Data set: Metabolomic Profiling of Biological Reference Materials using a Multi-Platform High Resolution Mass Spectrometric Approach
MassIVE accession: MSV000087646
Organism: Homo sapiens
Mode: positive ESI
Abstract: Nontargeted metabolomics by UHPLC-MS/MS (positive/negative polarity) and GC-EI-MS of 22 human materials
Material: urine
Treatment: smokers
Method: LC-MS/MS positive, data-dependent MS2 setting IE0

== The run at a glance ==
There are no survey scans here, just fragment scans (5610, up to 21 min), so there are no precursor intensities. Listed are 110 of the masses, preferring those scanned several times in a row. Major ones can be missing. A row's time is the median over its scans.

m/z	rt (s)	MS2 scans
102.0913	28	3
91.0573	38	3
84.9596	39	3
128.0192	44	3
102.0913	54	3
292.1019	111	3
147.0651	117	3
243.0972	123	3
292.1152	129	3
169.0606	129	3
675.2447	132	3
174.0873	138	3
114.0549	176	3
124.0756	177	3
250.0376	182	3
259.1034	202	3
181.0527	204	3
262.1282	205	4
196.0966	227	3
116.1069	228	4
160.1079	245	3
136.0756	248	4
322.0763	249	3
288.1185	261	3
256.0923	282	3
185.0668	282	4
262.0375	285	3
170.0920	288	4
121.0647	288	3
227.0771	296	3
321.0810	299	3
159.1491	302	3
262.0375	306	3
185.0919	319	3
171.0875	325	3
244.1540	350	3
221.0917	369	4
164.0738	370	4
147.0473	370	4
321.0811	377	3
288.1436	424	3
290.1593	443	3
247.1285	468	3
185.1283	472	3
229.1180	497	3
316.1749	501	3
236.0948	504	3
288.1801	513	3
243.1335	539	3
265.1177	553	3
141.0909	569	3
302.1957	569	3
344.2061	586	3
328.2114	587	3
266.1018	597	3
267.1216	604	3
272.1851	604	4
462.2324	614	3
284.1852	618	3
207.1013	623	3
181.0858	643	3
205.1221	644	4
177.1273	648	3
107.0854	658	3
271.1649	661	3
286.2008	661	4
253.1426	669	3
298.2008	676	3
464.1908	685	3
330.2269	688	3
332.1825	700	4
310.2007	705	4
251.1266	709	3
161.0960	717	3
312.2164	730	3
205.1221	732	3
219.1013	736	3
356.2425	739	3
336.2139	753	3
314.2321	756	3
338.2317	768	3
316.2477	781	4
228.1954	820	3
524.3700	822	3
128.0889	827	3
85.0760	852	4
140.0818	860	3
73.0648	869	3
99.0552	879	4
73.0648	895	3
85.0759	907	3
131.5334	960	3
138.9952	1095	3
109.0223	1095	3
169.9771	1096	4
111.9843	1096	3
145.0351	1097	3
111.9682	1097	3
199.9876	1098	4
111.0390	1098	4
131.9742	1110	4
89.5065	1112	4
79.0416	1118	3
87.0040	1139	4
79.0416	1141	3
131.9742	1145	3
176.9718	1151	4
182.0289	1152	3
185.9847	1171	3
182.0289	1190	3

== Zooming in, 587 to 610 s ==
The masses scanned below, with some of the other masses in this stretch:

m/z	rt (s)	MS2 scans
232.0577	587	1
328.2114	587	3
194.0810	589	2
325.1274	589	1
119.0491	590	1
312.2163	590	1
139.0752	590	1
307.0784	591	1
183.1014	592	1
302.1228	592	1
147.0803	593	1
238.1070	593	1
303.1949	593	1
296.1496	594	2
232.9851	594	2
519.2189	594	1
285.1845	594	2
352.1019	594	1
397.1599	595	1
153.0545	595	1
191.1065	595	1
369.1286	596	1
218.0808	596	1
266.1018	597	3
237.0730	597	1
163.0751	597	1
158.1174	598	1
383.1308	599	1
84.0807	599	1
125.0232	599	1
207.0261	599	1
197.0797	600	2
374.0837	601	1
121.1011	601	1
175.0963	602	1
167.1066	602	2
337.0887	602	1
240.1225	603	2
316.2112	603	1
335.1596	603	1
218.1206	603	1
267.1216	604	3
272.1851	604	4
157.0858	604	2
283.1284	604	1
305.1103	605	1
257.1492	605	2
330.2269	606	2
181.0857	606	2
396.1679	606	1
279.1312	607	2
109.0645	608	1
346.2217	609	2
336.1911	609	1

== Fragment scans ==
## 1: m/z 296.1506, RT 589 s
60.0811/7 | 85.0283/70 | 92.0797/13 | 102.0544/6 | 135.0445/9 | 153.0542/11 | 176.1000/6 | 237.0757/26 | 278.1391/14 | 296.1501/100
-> Mass differences fit H2O to 278.1391. Small ions: 153.0542 C8H9O3+, 102.0544 C4H8NO2+, 85.0283 C4H5O2+, 60.0811 C3H10N+. Possible markers: 85.0283 (the acylcarnitine marker). No formula scored well. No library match.

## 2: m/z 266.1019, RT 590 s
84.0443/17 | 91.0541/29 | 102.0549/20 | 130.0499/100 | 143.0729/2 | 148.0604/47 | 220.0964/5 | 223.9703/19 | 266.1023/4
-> N-Phenylacetylglutamic acid, C13H15NO5, [M+H]+, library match (level 2). SMILES O=C(O)CCC(NC(=O)Cc1ccccc1)C(=O)O. Class: Carboxylic acids and derivatives.
Peak formulas, by exact mass: 84.0443 C4H6NO+ (loss of C9H10O4) | 91.0541 C7H7+ benzyl/tropylium | 102.0549 C4H8NO2+ (loss of C9H8O3) | 130.0499 C5H8NO3+ (loss of C8H8O2) | 148.0604 C5H10NO4+ (loss of C8H6O) | 220.0964 C12H14NO3+ (loss of CH2O2) | 266.1023 precursor

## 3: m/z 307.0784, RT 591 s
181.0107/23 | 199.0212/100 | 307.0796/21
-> Tentatively P-cresol glucuronide, Cc1ccc(OC2OC(C(=O)O)C(O)C(O)C2O)cc1 or a related isomer (C13H16O7, [M+Na]+). Class: Organooxygen compounds.
Peak formulas, by exact mass: 181.0107 C6H6NaO5+ (loss of C7H10O2) | 199.0212 C6H8NaO6+ (loss of C7H8O) | 307.0796 precursor
Chance of each structure for C13H16O7 [M+Na]+: P-cresol glucuronide, Cc1ccc(OC2OC(C(=O)O)C(O)C(O)C2O)cc1: 0.48 | 3,4,5-trihydroxy-6-(3-methylphenoxy)oxane-2-carboxylic acid, Cc1cccc(OC2OC(C(=O)O)C(O)C(O)C2O)c1 (in silico): 0.03 | other: 0.49

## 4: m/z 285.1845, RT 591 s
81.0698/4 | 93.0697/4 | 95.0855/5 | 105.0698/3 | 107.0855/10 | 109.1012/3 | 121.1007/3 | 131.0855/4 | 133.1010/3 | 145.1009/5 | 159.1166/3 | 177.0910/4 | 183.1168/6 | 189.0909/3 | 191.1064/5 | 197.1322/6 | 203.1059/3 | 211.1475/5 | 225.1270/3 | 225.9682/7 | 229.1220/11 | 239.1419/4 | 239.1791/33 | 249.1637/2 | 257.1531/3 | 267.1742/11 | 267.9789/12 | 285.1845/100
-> Ion formula C19H25O2+; adduct and structure open.
Peak formulas, by exact mass: 81.0698 C6H9+ | 93.0697 C7H9+ (loss of C12H16O2) | 95.0855 C7H11+ (loss of C12H14O2) | 105.0698 C8H9+ (loss of C11H16O2) | 107.0855 C8H11+ (loss of C11H14O2) | 109.1012 C8H13+ (loss of C11H12O2) | 121.1007 C9H13+ (loss of C10H12O2) | 131.0855 C10H11+ (loss of C9H14O2) | 133.1010 C10H13+ (loss of C9H12O2) | 145.1009 C11H13+ (loss of C8H12O2) | 159.1166 C12H15+ (loss of C7H10O2) | 177.0910 C11H13O2+ (loss of C8H12) | 183.1168 C14H15+ (loss of C5H10O2) | 189.0909 C12H13O2+ (loss of C7H12) | 191.1064 C12H15O2+ (loss of C7H10) | 197.1322 C15H17+ (loss of C4H8O2) | 203.1059 C13H15O2+ (loss of C6H10) | 211.1475 C16H19+ (loss of C3H6O2) | 225.1270 C16H17O+ (loss of C3H8O) | 229.1220 C15H17O2+ (loss of C4H8) | 239.1791 C18H23+ (loss of CH2O2) | 249.1637 C19H21+ (loss of 2 H2O) | 257.1531 C17H21O2+ (loss of C2H4) | 267.1742 C19H23O+ (loss of H2O) | 285.1845 precursor

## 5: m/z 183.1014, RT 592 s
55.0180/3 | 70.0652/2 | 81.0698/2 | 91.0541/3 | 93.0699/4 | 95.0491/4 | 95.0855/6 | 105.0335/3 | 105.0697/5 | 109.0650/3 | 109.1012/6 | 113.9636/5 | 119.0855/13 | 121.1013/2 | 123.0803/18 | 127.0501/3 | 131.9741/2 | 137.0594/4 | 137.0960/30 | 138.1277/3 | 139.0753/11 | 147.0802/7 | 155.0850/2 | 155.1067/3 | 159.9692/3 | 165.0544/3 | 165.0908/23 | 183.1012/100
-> Ion formula C10H15O3+; adduct and structure open.
Peak formulas, by exact mass: 55.0180 C3H3O+ (loss of C7H12O2) | 81.0698 C6H9+ (loss of C4H6O3) | 91.0541 C7H7+ (loss of C3H8O3) | 93.0699 C7H9+ (loss of C3H6O3) | 95.0491 C6H7O+ (loss of C4H8O2) | 95.0855 C7H11+ (loss of C3H4O3) | 105.0335 C7H5O+ | 105.0697 C8H9+ (loss of C2H6O3) | 109.0650 C7H9O+ (loss of C3H6O2) | 109.1012 C8H13+ (loss of C2H2O3) | 119.0855 C9H11+ (loss of CH2O2 + H2O) | 121.1013 C9H13+ (loss of CH2O3) | 123.0803 C8H11O+ (loss of C2H4O2) | 137.0594 C8H9O2+ (loss of C2H6O) | 137.0960 C9H13O+ (loss of CH2O2) | 139.0753 C8H11O2+ (loss of C2H4O) | 147.0802 C10H11O+ (loss of 2 H2O) | 155.1067 C9H15O2+ (loss of CO) | 165.0908 C10H13O2+ (loss of H2O) | 183.1012 precursor

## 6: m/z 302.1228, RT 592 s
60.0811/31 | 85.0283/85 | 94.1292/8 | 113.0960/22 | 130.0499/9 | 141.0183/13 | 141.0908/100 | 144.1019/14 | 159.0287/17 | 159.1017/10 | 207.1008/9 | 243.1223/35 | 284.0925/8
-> Comes out with scan 3, and the two masses fit one molecule, C13H16O7, as [M+Na]+ there and [M+NH4]+ here. The ion is then C13H20NO7+.
Peak formulas, by exact mass: 85.0283 C4H5O2+ | 113.0960 C7H13O+ (loss of C6H7NO6) | 141.0183 C6H5O4+ (loss of C7H15NO3) | 141.0908 C8H13O2+ (loss of C5H7NO5) | 159.0287 C6H7O5+ (loss of C7H13NO2) | 159.1017 C8H15O3+ (loss of C5H5NO4) | 207.1008 C12H15O3+ (loss of CH5NO4) | 243.1223 C12H19O5+ (loss of CHNO2)

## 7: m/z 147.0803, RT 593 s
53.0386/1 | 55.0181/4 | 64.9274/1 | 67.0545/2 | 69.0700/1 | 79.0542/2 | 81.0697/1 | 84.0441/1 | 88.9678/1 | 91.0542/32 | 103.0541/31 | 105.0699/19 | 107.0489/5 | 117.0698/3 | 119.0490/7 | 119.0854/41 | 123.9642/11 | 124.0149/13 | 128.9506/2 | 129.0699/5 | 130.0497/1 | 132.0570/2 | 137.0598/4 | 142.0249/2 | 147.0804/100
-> Ion formula C10H11O+; adduct and structure open.
Peak formulas, by exact mass: 55.0181 C3H3O+ (loss of C7H8) | 79.0542 C6H7+ (loss of C4H4O) | 91.0542 C7H7+ (loss of C3H4O) | 103.0541 C8H7+ (loss of C2H4O) | 105.0699 C8H9+ (loss of C2H2O) | 107.0489 C7H7O+ (loss of C3H4) | 117.0698 C9H9+ (loss of CH2O) | 119.0490 C8H7O+ (loss of C2H4) | 119.0854 C9H11+ (loss of CO) | 129.0699 C10H9+ (loss of H2O) | 147.0804 precursor

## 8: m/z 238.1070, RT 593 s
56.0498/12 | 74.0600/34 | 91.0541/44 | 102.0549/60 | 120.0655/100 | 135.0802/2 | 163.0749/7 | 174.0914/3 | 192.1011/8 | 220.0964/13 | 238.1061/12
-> C12H15NO4, [M+H]+, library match (level 2). SMILES C(NC(=O)Cc1ccccc1)(C(=O)O)C(C)O.
Peak formulas, by exact mass: 56.0498 C3H6N+ (loss of C9H10O4) | 74.0600 C3H8NO+ (loss of C9H8O3) | 91.0541 C7H7+ benzyl/tropylium | 102.0549 C4H8NO2+ (loss of C8H8O2) | 120.0655 C4H10NO3+ (loss of C8H6O) | 174.0914 C11H12NO+ (loss of CH2O2 + H2O) | 192.1011 C11H14NO2+ (loss of CH2O2) | 220.0964 C12H14NO3+ (loss of H2O) | 238.1061 precursor

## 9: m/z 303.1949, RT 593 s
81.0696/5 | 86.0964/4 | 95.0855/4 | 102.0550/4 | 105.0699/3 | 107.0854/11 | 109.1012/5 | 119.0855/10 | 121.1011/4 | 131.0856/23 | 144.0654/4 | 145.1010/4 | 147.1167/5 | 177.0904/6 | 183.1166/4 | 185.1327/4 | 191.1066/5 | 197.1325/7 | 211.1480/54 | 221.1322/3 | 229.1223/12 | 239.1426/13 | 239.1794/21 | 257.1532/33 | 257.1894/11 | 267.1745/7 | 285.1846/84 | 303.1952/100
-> Ion formula C19H27O3+; adduct and structure open.
Peak formulas, by exact mass: 81.0696 C6H9+ | 95.0855 C7H11+ | 105.0699 C8H9+ (loss of C11H18O3) | 107.0854 C8H11+ (loss of C11H16O3) | 109.1012 C8H13+ (loss of C11H14O3) | 119.0855 C9H11+ (loss of C10H16O3) | 121.1011 C9H13+ (loss of C10H14O3) | 131.0856 C10H11+ (loss of C9H16O3) | 145.1010 C11H13+ (loss of C8H14O3) | 147.1167 C11H15+ (loss of C8H12O3) | 177.0904 C11H13O2+ (loss of C8H14O) | 183.1166 C14H15+ (loss of C5H12O3) | 185.1327 C14H17+ (loss of C5H10O3) | 191.1066 C12H15O2+ (loss of C7H12O) | 197.1325 C15H17+ (loss of C4H10O3) | 211.1480 C16H19+ (loss of C3H8O3) | 221.1322 C17H17+ | 229.1223 C15H17O2+ (loss of C4H10O) | 239.1426 C17H19O+ | 239.1794 C18H23+ (loss of CH2O2 + H2O) | 257.1532 C17H21O2+ (loss of C2H6O) | 257.1894 C18H25O+ (loss of CH2O2) | 267.1745 C19H23O+ (loss of 2 H2O) | 285.1846 C19H25O2+ (loss of H2O) | 303.1952 precursor

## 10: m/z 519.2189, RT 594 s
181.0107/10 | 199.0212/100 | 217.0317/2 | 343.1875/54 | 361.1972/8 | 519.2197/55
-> Likely formula C25H36O10 ([M+Na]+, ion C25H36NaO10+).
Peak formulas, by exact mass: 181.0107 C6H6NaO5+ | 199.0212 C6H8NaO6+ | 343.1875 C19H28NaO4+ (loss of C6H8O6) | 361.1972 C19H30NaO5+ (loss of C6H6O5) | 519.2197 precursor

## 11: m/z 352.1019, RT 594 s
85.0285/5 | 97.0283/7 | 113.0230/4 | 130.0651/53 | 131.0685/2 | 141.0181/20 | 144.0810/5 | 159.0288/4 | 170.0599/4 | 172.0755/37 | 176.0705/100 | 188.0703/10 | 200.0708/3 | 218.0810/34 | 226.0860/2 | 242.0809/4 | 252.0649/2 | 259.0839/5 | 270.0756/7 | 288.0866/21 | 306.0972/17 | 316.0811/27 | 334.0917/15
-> Ion formula C16H18NO8+; adduct and structure open.
Peak formulas, by exact mass: 85.0285 C4H5O2+ | 97.0283 C5H5O2+ | 130.0651 C9H8N+ | 141.0181 C6H5O4+ | 144.0810 C10H10N+ | 172.0755 C11H10NO+ (loss of C5H8O7) | 176.0705 C10H10NO2+ (loss of C6H8O6) | 188.0703 C11H10NO2+ (loss of C5H8O6) | 218.0810 C12H12NO3+ (loss of C4H6O5) | 242.0809 C14H12NO3+ (loss of C2H6O5) | 270.0756 C15H12NO4+ | 288.0866 C15H14NO5+ (loss of CH2O2 + H2O) | 306.0972 C15H16NO6+ (loss of CH2O2) | 316.0811 C16H14NO6+ (loss of 2 H2O) | 334.0917 C16H16NO7+ (loss of H2O)

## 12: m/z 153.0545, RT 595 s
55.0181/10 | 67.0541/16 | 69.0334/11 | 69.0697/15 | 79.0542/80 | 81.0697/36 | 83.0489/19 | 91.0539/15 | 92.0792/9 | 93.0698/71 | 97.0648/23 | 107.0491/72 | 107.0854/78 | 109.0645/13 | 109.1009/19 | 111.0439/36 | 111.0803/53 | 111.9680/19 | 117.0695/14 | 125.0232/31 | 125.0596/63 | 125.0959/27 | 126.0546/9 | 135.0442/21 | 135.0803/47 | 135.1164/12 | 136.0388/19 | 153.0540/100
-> Ion formula C8H9O3+; adduct and structure open.
Peak formulas, by exact mass: 55.0181 C3H3O+ (loss of C5H6O2) | 67.0541 C5H7+ (loss of C3H2O3) | 69.0334 C4H5O+ (loss of C4H4O2) | 69.0697 C5H9+ (loss of C3O3) | 79.0542 C6H7+ (loss of C2H2O3) | 81.0697 C6H9+ (loss of C2O3) | 83.0489 C5H7O+ (loss of C3H2O2) | 91.0539 C7H7+ (loss of CH2O3) | 97.0648 C6H9O+ (loss of C2O2) | 107.0491 C7H7O+ (loss of CH2O2) | 109.0645 C7H9O+ (loss of CO2) | 111.0439 C6H7O2+ (loss of C2H2O) | 125.0232 C6H5O3+ (loss of C2H4) | 125.0596 C7H9O2+ (loss of CO) | 135.0442 C8H7O2+ (loss of H2O) | 153.0540 precursor

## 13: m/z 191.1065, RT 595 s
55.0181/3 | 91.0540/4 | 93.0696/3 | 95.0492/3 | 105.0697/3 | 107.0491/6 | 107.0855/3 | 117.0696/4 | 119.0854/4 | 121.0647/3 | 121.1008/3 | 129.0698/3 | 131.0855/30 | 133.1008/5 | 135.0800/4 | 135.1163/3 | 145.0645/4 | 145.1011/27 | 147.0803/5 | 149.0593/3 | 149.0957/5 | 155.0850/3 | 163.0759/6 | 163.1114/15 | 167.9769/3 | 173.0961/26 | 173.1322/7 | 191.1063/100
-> Ion formula C12H15O2+; adduct and structure open. Possibly formed in the source.
Peak formulas, by exact mass: 55.0181 C3H3O+ (loss of C9H12O) | 91.0540 C7H7+ (loss of C5H8O2) | 93.0696 C7H9+ (loss of C5H6O2) | 95.0492 C6H7O+ (loss of C6H8O) | 105.0697 C8H9+ (loss of C4H6O2) | 107.0491 C7H7O+ (loss of C5H8O) | 107.0855 C8H11+ (loss of C4H4O2) | 117.0696 C9H9+ (loss of C3H6O2) | 119.0854 C9H11+ (loss of C3H4O2) | 121.0647 C8H9O+ (loss of C4H6O) | 121.1008 C9H13+ (loss of C3H2O2) | 129.0698 C10H9+ (loss of C2H6O2) | 131.0855 C10H11+ (loss of C2H4O2) | 133.1008 C10H13+ (loss of C2H2O2) | 135.0800 C9H11O+ (loss of C3H4O) | 135.1163 C10H15+ (loss of C2O2) | 145.0645 C10H9O+ (loss of C2H6O) | 145.1011 C11H13+ (loss of CH2O2) | 147.0803 C10H11O+ (loss of C2H4O) | 149.0593 C9H9O2+ (loss of C3H6) | 149.0957 C10H13O+ (loss of C2H2O) | 155.0850 C12H11+ (loss of 2 H2O) | 163.0759 C10H11O2+ (loss of C2H4) | 163.1114 C11H15O+ (loss of CO) | 173.0961 C12H13O+ (loss of H2O) | 191.1063 precursor

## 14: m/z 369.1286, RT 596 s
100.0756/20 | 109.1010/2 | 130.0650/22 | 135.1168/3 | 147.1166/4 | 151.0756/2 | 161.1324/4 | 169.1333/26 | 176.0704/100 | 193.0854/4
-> Likely formula C16H17NO8 ([M+NH4]+, ion C16H21N2O8+).
Peak formulas, by exact mass: 100.0756 C5H10NO+ | 130.0650 C9H8N+ | 147.1166 C11H15+ | 161.1324 C12H17+ | 169.1333 C9H17N2O+ (loss of C7H4O7) | 176.0704 C10H10NO2+ (loss of C6H11NO6) | 193.0854 C11H13O3+ (loss of C5H8N2O5)
Chance of each structure for C16H17NO8 [M+NH4]+: Indolylacetylglucuronide, O=C(Cc1c[nH]c2ccccc12)OC1OC(C(=O)O)C(O)C(O)C1O: 0.18 | O=C(O)Cc1cn(C2OC(C(=O)O)C(O)C(O)C2O)c2ccccc12 (in silico): 0.04 | other: 0.78

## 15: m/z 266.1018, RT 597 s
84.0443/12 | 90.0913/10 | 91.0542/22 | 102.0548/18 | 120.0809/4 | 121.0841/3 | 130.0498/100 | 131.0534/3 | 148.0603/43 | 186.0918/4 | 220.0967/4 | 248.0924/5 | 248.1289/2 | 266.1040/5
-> N-Phenylacetylglutamic acid, C13H15NO5, [M+H]+, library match (level 2). SMILES O=C(O)CCC(NC(=O)Cc1ccccc1)C(=O)O. Belongs to Organic acids and derivatives / Carboxylic acids and derivatives.
Peak formulas, by exact mass: 84.0443 C4H6NO+ (loss of C9H10O4) | 91.0542 C7H7+ benzyl/tropylium | 102.0548 C4H8NO2+ (loss of C9H8O3) | 130.0498 C5H8NO3+ (loss of C8H8O2) | 148.0603 C5H10NO4+ (loss of C8H6O) | 220.0967 C12H14NO3+ (loss of CH2O2) | 266.1040 precursor

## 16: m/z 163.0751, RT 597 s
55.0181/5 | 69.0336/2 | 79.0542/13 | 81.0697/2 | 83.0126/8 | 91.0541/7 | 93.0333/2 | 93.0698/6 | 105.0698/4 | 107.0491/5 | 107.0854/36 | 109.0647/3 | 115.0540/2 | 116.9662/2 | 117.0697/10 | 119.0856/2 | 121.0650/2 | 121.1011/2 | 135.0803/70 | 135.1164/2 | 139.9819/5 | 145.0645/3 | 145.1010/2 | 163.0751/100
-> Ion formula C10H11O2+; adduct and structure open.
Peak formulas, by exact mass: 55.0181 C3H3O+ (loss of C7H8O) | 79.0542 C6H7+ (loss of C4H4O2) | 83.0126 C4H3O2+ (loss of C6H8) | 91.0541 C7H7+ (loss of C3H4O2) | 93.0698 C7H9+ (loss of C3H2O2) | 105.0698 C8H9+ (loss of C2H2O2) | 107.0491 C7H7O+ (loss of C3H4O) | 107.0854 C8H11+ (loss of C2O2) | 117.0697 C9H9+ (loss of CH2O2) | 135.0803 C9H11O+ (loss of CO) | 145.0645 C10H9O+ (loss of H2O) | 163.0751 precursor

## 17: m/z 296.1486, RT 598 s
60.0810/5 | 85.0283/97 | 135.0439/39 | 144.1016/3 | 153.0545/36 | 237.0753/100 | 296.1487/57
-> Ion formula C15H22NO5+; adduct and structure open.
Peak formulas, by exact mass: 60.0810 C3H10N+ | 85.0283 C4H5O2+ | 135.0439 C8H7O2+ (loss of C7H15NO3) | 153.0545 C8H9O3+ (loss of C7H13NO2) | 237.0753 C12H13O5+ (loss of C3H9N) | 296.1487 precursor

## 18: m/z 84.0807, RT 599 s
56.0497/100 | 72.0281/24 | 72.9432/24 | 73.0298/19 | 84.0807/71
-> Likely formula C5H9N ([M+H]+, ion C5H10N+).
Peak formulas, by exact mass: 56.0497 C3H6N+ (loss of C2H4) | 84.0807 precursor
Chance of each structure for C5H9N [M+H]+: Pentanenitrile, CCCCC#N: 0.33 | 2-Methylbutyronitrile, CCC(C)C#N: 0.06 | 1-methyl-1-azaspiro[2.2]pentane, CN1CC12CC2: 0.04 | other: 0.57

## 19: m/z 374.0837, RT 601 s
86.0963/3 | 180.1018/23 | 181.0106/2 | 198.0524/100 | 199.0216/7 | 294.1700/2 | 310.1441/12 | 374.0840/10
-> Appears at about the same time as scan 14, and the two masses fit one molecule, C16H17NO8, as [M+NH4]+ there and [M+Na]+ here. The ion is then C16H17NNaO8+.
Peak formulas, by exact mass: 180.1018 C10H14NO2+ (loss of C6H3NaO6) | 198.0524 C10H9NNaO2+ (loss of C6H8O6) | 199.0216 C6H8NaO6+ (loss of C10H9NO2) | 374.0840 precursor

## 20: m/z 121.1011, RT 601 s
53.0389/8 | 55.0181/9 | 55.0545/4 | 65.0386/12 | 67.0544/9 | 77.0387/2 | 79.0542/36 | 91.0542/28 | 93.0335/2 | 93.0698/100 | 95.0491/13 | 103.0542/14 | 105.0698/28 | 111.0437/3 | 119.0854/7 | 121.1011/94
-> Ion formula C9H13+; adduct and structure open.
Peak formulas, by exact mass: 53.0389 C4H5+ (loss of C5H8) | 55.0545 C4H7+ (loss of C5H6) | 65.0386 C5H5+ (loss of C4H8) | 67.0544 C5H7+ (loss of C4H6) | 79.0542 C6H7+ (loss of C3H6) | 91.0542 C7H7+ (loss of C2H6) | 93.0698 C7H9+ (loss of C2H4) | 105.0698 C8H9+ (loss of CH4) | 121.1011 precursor

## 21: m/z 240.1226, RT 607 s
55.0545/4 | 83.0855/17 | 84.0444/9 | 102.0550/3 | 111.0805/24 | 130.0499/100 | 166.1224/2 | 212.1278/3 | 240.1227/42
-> Ion formula C12H18NO4+; adduct and structure open. Class: Carboxylic acids and derivatives.
Peak formulas, by exact mass: 83.0855 C6H11+ (loss of C6H7NO4) | 84.0444 C4H6NO+ (loss of C8H12O3) | 111.0805 C7H11O+ (loss of C5H7NO3) | 130.0499 C5H8NO3+ (loss of C7H10O) | 240.1227 precursor

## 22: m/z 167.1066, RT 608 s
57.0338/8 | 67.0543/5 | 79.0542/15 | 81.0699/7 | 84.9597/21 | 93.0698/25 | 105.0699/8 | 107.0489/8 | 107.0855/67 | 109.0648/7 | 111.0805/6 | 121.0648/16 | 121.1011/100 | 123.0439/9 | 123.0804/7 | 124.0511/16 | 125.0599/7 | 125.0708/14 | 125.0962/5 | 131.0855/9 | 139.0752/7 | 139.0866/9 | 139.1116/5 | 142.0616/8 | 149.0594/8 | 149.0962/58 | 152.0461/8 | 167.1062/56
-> Ion formula C10H15O2+; adduct and structure open.
Peak formulas, by exact mass: 57.0338 C3H5O+ (loss of C7H10O) | 67.0543 C5H7+ (loss of C5H8O2) | 79.0542 C6H7+ (loss of C4H8O2) | 81.0699 C6H9+ (loss of C4H6O2) | 93.0698 C7H9+ (loss of C3H6O2) | 105.0699 C8H9+ (loss of C2H6O2) | 107.0489 C7H7O+ (loss of C3H8O) | 107.0855 C8H11+ (loss of C2H4O2) | 109.0648 C7H9O+ (loss of C3H6O) | 111.0805 C7H11O+ (loss of C3H4O) | 121.0648 C8H9O+ (loss of C2H6O) | 121.1011 C9H13+ (loss of CH2O2) | 123.0439 C7H7O2+ (loss of C3H8) | 123.0804 C8H11O+ (loss of C2H4O) | 124.0511 C7H8O2+• | 125.0599 C7H9O2+ (loss of C3H6) | 125.0962 C8H13O+ (loss of C2H2O) | 131.0855 C10H11+ (loss of 2 H2O) | 139.0752 C8H11O2+ (loss of C2H4) | 139.1116 C9H15O+ (loss of CO) | 149.0962 C10H13O+ (loss of H2O) | 167.1062 precursor

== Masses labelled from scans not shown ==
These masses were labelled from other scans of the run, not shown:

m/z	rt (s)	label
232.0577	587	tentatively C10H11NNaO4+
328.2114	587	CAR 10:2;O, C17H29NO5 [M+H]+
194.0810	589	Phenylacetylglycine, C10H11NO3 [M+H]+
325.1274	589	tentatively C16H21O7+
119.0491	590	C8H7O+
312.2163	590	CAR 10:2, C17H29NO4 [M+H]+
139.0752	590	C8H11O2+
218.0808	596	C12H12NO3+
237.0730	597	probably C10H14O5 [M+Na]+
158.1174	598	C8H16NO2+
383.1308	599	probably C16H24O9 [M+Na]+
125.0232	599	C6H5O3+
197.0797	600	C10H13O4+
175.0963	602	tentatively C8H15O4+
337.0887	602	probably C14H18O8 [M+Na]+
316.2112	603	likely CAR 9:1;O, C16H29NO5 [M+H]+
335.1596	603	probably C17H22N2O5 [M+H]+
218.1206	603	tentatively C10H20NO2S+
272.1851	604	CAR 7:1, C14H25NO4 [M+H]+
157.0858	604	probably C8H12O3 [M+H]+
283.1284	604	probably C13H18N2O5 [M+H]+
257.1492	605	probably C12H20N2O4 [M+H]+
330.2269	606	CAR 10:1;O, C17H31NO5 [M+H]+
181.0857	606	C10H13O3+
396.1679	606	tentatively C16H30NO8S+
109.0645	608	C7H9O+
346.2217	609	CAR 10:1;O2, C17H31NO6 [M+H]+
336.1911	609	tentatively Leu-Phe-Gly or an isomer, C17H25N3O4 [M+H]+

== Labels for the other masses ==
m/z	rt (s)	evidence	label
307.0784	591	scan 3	tentatively P-cresol glucuronide or an isomer, C13H16O7 [M+Na]+
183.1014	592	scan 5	C10H15O3+
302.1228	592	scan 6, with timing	probably [M+NH4]+ of the molecule that gives 307.0784 (tentatively P-cresol glucuronide or an isomer)
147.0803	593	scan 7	C10H11O+
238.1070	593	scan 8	putatively CC(O)C(NC(=O)Cc1ccccc1)C(=O)O, C12H15NO4 [M+H]+
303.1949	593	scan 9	C19H27O3+
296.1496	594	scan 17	C15H22NO5+
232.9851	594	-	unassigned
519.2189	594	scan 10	probably C25H36O10 [M+Na]+
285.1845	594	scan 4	C19H25O2+
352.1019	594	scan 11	C16H18NO8+
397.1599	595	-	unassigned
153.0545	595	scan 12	C8H9O3+
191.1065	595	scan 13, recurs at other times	C12H15O2+ (perhaps background, or a peak's tail)
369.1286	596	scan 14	probably C16H17NO8 [M+NH4]+
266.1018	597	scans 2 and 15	putatively N-Phenylacetylglutamic acid, C13H15NO5 [M+H]+
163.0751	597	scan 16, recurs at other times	C10H11O2+ (perhaps background, or a peak's tail)
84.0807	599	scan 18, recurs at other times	probably C5H9N [M+H]+ (perhaps background, or a peak's tail)
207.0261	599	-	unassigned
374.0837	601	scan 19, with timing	probably [M+Na]+ of the molecule that gives 369.1286 (C16H17NO8)
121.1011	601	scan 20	C9H13+
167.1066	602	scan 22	C10H15O2+
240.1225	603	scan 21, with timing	probably [M+H-NH3]+ of the molecule that gives 257.1492 (C12H20N2O4)
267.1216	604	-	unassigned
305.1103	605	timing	probably [M+Na]+ of the molecule that gives 283.1284 (C13H18N2O5)
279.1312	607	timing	probably [M+Na]+ of the molecule that gives 257.1492 (C12H20N2O4)

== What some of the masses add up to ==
- At 591 s, 2 masses probably come from one molecule, tentatively P-cresol glucuronide or an isomer (C13H16O7): 307.0784 [M+Na]+ and 302.1228 [M+NH4]+.
- At 596 s, 2 masses probably come from one molecule, C16H17NO8: 369.1286 [M+NH4]+ and 374.0837 [M+Na]+.
- At 604 s, 2 masses probably come from one molecule, C13H18N2O5: 283.1284 [M+H]+ and 305.1103 [M+Na]+.
- At 605 s, 3 masses probably come from one molecule, C12H20N2O4: 257.1492 [M+H]+, 279.1312 [M+Na]+ and 240.1225 [M+H-NH3]+.